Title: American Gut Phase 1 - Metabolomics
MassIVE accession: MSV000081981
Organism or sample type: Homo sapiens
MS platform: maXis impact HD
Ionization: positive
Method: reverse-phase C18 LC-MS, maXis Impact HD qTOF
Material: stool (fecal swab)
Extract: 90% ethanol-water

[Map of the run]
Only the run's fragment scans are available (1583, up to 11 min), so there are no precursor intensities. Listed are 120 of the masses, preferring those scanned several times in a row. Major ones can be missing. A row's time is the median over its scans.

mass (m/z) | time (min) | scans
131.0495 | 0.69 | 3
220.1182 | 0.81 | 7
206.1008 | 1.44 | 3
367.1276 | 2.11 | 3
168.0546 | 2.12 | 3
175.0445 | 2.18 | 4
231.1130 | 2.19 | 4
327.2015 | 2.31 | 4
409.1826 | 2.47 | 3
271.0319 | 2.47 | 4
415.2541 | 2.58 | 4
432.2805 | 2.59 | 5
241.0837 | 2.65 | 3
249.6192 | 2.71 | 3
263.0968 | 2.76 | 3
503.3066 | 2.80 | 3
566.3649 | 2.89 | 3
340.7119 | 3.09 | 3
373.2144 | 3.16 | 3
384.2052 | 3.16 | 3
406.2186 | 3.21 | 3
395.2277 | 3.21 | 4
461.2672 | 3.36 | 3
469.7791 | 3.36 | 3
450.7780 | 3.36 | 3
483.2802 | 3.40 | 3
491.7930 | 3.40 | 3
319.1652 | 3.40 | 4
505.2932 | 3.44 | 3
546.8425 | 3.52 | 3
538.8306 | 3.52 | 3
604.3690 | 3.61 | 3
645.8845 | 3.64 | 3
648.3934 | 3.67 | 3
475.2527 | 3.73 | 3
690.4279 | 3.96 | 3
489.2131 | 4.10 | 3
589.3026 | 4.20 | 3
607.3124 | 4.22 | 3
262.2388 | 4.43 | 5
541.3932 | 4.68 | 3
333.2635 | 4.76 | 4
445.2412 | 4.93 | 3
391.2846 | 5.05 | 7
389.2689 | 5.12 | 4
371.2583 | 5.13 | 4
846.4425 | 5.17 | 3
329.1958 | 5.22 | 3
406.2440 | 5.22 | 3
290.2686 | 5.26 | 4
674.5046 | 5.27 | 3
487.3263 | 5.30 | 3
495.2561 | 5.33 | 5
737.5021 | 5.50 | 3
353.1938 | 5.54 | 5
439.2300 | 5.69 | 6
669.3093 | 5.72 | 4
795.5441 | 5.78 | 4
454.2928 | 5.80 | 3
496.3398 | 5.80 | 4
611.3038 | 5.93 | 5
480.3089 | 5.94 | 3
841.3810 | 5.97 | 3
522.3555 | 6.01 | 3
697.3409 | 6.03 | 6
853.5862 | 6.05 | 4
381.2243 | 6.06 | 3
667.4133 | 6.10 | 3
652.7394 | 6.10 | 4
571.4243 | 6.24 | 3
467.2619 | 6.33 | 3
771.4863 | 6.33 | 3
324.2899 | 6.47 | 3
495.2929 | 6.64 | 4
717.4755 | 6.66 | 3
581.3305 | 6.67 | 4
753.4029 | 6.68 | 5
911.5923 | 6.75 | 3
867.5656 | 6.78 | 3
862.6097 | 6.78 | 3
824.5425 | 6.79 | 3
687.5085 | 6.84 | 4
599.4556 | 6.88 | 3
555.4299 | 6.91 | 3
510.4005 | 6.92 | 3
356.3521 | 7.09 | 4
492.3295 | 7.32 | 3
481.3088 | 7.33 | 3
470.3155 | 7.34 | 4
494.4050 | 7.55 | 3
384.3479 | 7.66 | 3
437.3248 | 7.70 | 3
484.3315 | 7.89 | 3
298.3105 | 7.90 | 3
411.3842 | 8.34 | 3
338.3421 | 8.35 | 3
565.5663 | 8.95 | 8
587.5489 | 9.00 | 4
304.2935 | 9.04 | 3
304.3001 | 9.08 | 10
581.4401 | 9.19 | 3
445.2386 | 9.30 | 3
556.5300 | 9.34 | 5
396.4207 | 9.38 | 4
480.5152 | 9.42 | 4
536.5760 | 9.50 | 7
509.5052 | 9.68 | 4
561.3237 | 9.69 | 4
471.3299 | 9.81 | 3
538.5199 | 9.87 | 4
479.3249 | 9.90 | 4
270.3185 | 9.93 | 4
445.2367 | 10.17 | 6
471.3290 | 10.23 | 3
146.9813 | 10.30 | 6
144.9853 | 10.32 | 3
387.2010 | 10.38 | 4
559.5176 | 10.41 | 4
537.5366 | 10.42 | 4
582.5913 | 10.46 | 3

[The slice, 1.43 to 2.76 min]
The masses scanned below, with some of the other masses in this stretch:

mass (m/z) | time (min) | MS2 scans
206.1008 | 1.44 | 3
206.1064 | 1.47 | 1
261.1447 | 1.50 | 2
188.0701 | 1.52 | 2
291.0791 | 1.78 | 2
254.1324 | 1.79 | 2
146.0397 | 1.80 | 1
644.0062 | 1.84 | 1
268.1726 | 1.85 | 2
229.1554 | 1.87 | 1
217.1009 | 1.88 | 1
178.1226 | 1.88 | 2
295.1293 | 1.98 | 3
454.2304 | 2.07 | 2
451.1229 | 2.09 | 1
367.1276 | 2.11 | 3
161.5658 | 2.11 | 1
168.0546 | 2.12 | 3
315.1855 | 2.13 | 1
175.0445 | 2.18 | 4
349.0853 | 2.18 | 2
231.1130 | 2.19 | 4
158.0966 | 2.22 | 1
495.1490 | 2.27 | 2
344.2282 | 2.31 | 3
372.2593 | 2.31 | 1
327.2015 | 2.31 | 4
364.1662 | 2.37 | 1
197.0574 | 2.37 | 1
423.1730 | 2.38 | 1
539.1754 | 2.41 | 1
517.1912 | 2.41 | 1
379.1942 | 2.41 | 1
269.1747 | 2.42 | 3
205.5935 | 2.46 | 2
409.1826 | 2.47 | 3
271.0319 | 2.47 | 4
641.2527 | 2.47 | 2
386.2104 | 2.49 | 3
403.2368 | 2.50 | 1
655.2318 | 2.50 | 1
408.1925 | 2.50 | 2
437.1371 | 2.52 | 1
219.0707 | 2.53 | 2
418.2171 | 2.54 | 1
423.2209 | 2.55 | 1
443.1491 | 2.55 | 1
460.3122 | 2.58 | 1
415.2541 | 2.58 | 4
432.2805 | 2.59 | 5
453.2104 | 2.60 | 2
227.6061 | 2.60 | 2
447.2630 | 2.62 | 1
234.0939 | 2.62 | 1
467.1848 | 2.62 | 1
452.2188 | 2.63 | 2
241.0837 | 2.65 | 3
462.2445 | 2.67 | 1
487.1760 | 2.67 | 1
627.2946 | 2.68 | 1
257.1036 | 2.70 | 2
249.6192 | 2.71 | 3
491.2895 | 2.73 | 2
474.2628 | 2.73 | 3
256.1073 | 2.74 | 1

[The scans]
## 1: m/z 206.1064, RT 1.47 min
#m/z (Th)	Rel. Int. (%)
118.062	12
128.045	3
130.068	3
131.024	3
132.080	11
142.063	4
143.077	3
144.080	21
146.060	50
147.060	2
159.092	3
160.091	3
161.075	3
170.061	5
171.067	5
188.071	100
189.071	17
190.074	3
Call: Small ions: 132.080 C9H10N+. No formula scored well. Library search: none.

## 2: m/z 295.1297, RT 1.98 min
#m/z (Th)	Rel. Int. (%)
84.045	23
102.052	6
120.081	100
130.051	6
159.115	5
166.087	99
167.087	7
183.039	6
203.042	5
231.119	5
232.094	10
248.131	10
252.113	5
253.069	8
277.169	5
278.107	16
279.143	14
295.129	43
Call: Tentatively Glutamylphenylalanine, NC(CCC(=O)NC(Cc1ccccc1)C(=O)O)C(=O)O (C14H18N2O5, [M+H]+).

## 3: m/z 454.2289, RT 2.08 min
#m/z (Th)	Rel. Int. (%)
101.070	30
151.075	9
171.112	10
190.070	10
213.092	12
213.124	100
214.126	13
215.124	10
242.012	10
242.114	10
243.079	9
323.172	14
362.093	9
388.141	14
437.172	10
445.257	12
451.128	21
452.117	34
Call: C20H32N5O7+; most likely C20H31N5O7 as [M+H]+. No structure assigned. A better scan would help confirm this. (p = 0.83).
Chance of each structure for C20H31N5O7 [M+H]+: CC(=O)NC(C)C(=O)NC(CCC(N)=O)C(=O)N1CCCC1C(=O)N1CCCC1C(=O)O (in silico) (16%); other (84%)
Peak assignments: 101.070 = C4H9N2O+; 151.075 = C9H11O2+; 171.112 = C8H15N2O2+; 190.070 = C7H12NO5+; 213.092 = C14H13O2+; 213.124 = C13H15N3+•; 242.114 = C10H16N3O4+; 323.172 = C15H23N4O4+ (loss of C5H9NO3)

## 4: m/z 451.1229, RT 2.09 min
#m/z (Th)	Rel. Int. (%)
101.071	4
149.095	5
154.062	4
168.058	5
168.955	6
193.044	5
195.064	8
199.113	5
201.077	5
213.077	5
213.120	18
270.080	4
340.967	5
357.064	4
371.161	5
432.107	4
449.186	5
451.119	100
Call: Small ions: 101.071 C4H9N2O+. No formula scored well. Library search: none.

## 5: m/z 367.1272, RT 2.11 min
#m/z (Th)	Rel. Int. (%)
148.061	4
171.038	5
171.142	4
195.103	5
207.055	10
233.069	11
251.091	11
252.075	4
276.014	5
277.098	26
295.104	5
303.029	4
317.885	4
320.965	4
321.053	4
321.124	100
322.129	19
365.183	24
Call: Ion formula probably C20H19N2O5+. A better scan would help confirm this. (p = 0.81).
Peak assignments: 207.055 = C13H7N2O+ (loss of C7H12O4); 233.069 = C12H11NO4+•; 251.091 = C13H15O5+ (loss of C7H4N2); 277.098 = C17H13N2O2+ (loss of C3H6O3); 321.124 = C19H17N2O3+ (loss of CH2O2)

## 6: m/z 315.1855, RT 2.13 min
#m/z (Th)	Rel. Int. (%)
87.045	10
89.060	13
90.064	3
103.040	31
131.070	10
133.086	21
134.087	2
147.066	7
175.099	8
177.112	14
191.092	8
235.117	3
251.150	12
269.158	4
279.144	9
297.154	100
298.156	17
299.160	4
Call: Reads as magnesium adduct ion (MgC15H31O3S+). (p = 0.50)

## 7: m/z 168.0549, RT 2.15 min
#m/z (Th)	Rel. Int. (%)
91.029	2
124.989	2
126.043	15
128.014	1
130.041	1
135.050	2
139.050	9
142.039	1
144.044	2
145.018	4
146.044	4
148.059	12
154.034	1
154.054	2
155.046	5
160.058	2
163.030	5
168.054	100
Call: Mass differences fit C2H2O to 126.043. No formula scored well. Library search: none.

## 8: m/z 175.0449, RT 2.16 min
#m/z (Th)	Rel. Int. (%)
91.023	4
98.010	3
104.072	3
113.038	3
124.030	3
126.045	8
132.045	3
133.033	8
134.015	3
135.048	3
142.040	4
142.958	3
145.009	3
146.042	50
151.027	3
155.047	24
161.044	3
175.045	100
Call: Mass differences fit C2H2O to 133.033. Small ions: 113.038 C9H5+. No formula scored well. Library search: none.

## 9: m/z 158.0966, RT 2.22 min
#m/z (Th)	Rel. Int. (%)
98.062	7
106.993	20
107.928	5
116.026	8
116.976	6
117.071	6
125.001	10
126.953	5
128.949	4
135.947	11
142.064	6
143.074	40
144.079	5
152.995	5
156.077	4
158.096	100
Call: Composition C11H12N+; not identified further. A better scan would help confirm this.

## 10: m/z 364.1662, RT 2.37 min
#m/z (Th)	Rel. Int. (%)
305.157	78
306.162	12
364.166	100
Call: Ion formula probably C21H22N3O3+. A better scan would help confirm this.

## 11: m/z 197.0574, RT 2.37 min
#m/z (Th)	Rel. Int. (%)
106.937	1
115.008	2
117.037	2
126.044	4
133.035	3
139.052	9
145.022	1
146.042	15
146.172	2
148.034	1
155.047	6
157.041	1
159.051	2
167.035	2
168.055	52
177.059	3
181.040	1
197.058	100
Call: Ion formula probably C11H10NaO2+. Another ion of the same compound would help confirm this. (p = 0.85).
Peak assignments: 155.047 = C9H8NaO+ (loss of C2H2O); 168.055 = C10H9NaO+•; 197.058 = C11H10NaO2+ (precursor)

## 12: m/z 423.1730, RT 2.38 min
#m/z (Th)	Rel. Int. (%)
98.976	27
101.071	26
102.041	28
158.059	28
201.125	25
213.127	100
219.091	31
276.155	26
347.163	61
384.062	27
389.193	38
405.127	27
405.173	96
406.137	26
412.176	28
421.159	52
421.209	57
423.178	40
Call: Small ions: 101.071 C4H9N2O+. No formula scored well. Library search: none.

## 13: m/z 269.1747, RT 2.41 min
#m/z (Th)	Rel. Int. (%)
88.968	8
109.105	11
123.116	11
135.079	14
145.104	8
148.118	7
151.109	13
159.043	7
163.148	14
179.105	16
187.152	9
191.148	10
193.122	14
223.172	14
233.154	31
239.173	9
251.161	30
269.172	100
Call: Mass differences fit 2 H2O to 233.154, C6H10O4 to 123.116. Small ions: 163.148 C12H19+, 123.116 C9H15+. No formula scored well. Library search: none.

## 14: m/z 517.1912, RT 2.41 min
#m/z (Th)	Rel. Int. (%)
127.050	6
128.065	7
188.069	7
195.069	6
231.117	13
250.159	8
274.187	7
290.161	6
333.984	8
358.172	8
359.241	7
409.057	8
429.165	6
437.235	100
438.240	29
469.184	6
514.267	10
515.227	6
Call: Ion formula probably C18H38NaO13S+. Another ion of the same compound would help confirm this. (p = 0.64).
Peak assignments: 195.069 = C7H15O4S+; 359.241 = C17H36NaO6+ (loss of CH2O7S); 437.235 = C18H38NaO10+ (loss of SO3)

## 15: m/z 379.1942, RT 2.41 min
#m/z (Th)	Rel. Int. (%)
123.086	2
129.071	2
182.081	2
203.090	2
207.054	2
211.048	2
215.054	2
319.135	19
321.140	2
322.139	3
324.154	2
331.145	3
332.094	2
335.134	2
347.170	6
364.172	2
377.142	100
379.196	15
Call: Ion formula probably C15H32NaO9+. Another ion of the same compound would help confirm this. Some main peaks are unassigned, so the spectrum may be mixed.

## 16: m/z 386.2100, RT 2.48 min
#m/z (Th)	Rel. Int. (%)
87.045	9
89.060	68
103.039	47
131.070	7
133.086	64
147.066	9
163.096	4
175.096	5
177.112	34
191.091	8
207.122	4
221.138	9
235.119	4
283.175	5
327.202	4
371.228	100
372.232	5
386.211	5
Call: Reads as magnesium adduct ion (MgC13H34N2O9+). (p = 0.74)

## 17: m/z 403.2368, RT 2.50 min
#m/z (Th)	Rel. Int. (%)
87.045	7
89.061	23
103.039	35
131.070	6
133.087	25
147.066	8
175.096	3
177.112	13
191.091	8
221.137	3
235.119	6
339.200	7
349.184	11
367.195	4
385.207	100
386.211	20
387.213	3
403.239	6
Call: Reads as magnesium adduct ion (MgC14H36N4O6Na+). (p = 0.73)

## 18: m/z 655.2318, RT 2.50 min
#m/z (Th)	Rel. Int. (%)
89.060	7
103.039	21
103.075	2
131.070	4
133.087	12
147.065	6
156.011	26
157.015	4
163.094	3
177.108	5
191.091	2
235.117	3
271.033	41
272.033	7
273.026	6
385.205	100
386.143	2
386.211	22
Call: Small ions: 103.039 C4H7O3+, 89.060 C4H9O2+. No formula scored well. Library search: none.

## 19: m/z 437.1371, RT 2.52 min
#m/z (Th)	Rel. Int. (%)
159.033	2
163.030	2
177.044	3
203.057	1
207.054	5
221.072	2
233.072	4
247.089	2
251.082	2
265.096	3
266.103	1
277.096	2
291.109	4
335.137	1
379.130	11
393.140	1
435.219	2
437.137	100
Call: Likely metal adduct ion. (p = 0.59)

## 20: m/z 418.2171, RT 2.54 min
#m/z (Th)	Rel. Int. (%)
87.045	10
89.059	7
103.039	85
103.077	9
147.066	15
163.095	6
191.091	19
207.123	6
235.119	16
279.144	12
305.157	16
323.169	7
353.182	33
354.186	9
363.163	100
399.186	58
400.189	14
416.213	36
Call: Small ions: 103.039 C4H7O3+, 89.059 C4H9O2+, 87.045 C4H7O2+. No formula scored well. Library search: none.

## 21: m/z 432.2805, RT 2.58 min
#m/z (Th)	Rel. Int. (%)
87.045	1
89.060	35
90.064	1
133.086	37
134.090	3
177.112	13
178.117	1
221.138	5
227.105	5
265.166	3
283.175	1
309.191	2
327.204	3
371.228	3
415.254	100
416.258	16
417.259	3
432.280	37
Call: Likely Nonaethylene glycol, OCCOCCOCCOCCOCCOCCOCCOCCOCCO (C18H38O10, [M+NH4]+). (p = 0.87). Likely class: Organooxygen compounds.
Chance of each structure for C18H38O10 [M+NH4]+: Nonaethylene glycol, OCCOCCOCCOCCOCCOCCOCCOCCOCCO (87%); other (13%)
Peak assignments: 89.060 = C4H9O2+ (piece *CCOCCO); 177.112 = C8H17O4+ (piece *CCOCCOCCOCCO); 221.138 = C10H21O5+ (piece *CCOCCOCCOCCOCCO); 227.105 = C15H15O2+; 415.254 = C18H39O10+ (loss of NH3); 432.280 = C18H42NO10+ (precursor)

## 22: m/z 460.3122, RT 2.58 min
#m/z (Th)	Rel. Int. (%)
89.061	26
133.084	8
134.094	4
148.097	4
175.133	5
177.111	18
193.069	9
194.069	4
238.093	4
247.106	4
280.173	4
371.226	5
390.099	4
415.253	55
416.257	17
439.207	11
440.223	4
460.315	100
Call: Mass differences fit C2H7N to 415.253. Small ions: 148.097 C6H14NO3+. No formula scored well. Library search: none.

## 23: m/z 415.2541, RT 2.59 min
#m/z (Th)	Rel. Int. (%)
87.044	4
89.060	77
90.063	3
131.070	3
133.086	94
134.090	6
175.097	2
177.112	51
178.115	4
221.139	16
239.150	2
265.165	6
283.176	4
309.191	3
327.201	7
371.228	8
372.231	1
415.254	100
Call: Appears at about the same time as scan 21, and together they fit one molecule, C18H38O10, as [M+NH4]+ there and [M+H]+ here. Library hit: Nonaethylene glycol; C18H38O10; [M+H]+; C(COCCOCCOCCOCCOCCOCCO)OCCOCCO. No standard was run, so an isomer is possible. (Organic oxygen compounds > Organooxygen compounds).
Peak assignments: 87.044 = C4H7O2+; 89.060 = C4H9O2+ (piece *CCOCCO); 131.070 = C6H11O3+; 175.097 = C8H15O4+; 177.112 = C8H17O4+ (piece *CCOCCOCCOCCO); 221.139 = C10H21O5+ (piece *CCOCCOCCOCCOCCO); 239.150 = C10H23O6+ (piece *OCCOCCOCCOCCOCCO); 265.165 = C12H25O6+ (piece *CCOCCOCCOCCOCCOCCO); 283.176 = C12H27O7+ (piece *OCCOCCOCCOCCOCCOCCO); 309.191 = C14H29O7+ (piece *CCOCCOCCOCCOCCOCCOCCO); 327.201 = C14H31O8+ (piece *OCCOCCOCCOCCOCCOCCOCCO); 371.228 = C16H35O9+ (loss of C2H4O); 415.254 = C18H39O10+ (precursor)

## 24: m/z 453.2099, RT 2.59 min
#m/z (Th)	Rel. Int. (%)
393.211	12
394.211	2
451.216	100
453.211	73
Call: Elutes with scan 21, and the two masses fit one molecule, C18H38O10, as [M+NH4]+ there and [M+K]+ here. The ion is then C18H38KO10+.

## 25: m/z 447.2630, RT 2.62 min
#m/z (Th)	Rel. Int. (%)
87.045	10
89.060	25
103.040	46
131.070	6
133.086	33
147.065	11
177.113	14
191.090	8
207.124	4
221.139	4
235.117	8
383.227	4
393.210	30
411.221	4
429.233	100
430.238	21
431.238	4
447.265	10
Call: Small ions: 103.040 C4H7O3+, 89.060 C4H9O2+, 87.045 C4H7O2+. Commonly read as 89.060 (polyethylene glycol unit), though other structures fit. No formula scored well. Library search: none.

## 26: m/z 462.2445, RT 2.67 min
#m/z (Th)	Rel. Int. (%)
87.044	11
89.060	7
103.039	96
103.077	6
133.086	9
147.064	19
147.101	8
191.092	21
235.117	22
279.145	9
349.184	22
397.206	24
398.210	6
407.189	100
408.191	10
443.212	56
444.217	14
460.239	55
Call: Small ions: 103.039 C4H7O3+, 89.060 C4H9O2+, 87.044 C4H7O2+. No formula scored well. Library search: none.

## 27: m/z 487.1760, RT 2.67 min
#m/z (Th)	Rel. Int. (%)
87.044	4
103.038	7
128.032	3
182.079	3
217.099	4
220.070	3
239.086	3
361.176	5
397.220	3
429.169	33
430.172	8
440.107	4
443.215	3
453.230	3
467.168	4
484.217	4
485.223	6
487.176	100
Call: Mass differences fit HF to 467.168. Small ions: 87.044 C4H7O2+. No formula scored well. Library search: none.

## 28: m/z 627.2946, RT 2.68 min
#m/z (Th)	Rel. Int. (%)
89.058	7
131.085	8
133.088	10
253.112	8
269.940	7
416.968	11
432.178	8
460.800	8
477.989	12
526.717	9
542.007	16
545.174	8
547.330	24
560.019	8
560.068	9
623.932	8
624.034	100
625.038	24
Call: Mass differences fit HPO3 to 547.330. Small ions: 131.085 C10H11+. No formula scored well. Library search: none.

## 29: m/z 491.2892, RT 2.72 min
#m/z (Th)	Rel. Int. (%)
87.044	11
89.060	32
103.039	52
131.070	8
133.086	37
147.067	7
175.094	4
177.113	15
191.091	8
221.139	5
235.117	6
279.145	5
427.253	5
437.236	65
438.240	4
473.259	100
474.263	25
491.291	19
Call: Ion formula probably C28H44O5P+. The call may need more than this one scan.

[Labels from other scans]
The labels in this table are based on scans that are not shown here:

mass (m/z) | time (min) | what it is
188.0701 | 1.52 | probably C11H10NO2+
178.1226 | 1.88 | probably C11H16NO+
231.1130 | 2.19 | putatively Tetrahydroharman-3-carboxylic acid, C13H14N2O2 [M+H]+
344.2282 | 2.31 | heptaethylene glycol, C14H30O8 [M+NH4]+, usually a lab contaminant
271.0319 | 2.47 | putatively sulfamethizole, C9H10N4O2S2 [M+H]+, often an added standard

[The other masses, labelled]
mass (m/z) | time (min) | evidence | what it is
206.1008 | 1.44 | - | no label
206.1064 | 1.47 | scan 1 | no label
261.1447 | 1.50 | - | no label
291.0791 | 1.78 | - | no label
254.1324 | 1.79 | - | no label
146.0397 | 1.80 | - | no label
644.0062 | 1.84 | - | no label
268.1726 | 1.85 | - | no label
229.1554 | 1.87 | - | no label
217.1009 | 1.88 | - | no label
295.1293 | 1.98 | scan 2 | tentatively Glutamylphenylalanine, C14H18N2O5 [M+H]+
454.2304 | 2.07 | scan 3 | probably C20H31N5O7 [M+H]+
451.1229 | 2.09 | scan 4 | no label
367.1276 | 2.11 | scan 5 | tentatively C20H19N2O5+
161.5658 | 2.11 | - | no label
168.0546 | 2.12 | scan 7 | no label
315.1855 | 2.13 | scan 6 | probably a magnesium adduct ion
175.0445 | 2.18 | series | likely an ethoxylated polymer, one of a series with steps of C2H4O
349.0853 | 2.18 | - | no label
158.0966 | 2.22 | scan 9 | probably C11H12N+
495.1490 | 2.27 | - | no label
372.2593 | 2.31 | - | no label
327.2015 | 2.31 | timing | probably [M+H]+ of the molecule that gives 344.2282 (heptaethylene glycol), usually a lab contaminant
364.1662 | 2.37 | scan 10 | tentatively C21H22N3O3+
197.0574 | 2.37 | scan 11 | tentatively C11H10NaO2+, in a PEG-type series, so probably a contaminant
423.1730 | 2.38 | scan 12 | no label
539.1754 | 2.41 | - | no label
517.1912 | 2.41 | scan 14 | tentatively C18H38NaO13S+
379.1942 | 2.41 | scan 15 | tentatively C15H32NaO9+ (the spectrum may be mixed)
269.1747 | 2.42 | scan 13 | no label
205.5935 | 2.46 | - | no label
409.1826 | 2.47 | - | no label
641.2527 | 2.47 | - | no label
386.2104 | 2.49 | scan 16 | probably a magnesium adduct ion
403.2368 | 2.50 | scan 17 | probably a magnesium adduct ion
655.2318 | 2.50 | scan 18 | no label
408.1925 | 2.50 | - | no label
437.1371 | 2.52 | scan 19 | probably a metal adduct ion
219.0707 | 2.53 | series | likely an ethoxylated polymer, one of a series with steps of C2H4O
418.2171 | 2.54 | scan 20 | no label
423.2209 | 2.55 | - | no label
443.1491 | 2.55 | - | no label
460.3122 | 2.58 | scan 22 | no label
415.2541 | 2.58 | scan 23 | putatively Nonaethylene glycol, C18H38O10 [M+H]+, usually a lab contaminant
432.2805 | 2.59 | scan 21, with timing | probably [M+NH4]+ of the molecule that gives 415.2541 (putatively Nonaethylene glycol), usually a lab contaminant
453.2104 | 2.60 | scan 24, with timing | probably [M+K]+ of the molecule that gives 415.2541 (putatively Nonaethylene glycol), usually a lab contaminant
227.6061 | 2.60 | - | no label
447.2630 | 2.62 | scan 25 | no label
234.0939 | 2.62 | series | likely an ethoxylated polymer, one of a series with steps of C2H4O
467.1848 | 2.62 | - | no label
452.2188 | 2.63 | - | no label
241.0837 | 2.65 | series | likely an ethoxylated polymer, one of a series with steps of C2H4O
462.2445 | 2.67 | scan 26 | no label
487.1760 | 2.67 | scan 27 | no label
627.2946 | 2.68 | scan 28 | no label
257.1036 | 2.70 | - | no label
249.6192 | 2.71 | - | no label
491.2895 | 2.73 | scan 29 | tentatively C28H44O5P+
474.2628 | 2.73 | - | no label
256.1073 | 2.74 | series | likely an ethoxylated polymer, one of a series with steps of C2H4O

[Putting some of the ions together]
- At 2.31 min, 2 masses probably come from one molecule, heptaethylene glycol (C14H30O8), usually a lab contaminant: 344.2282 [M+NH4]+ and 327.2015 [M+H]+.
- At 2.58 min, 3 masses probably come from one molecule, putatively Nonaethylene glycol (C18H38O10), usually a lab contaminant: 415.2541 [M+H]+, 432.2805 [M+NH4]+ and 453.2104 [M+K]+.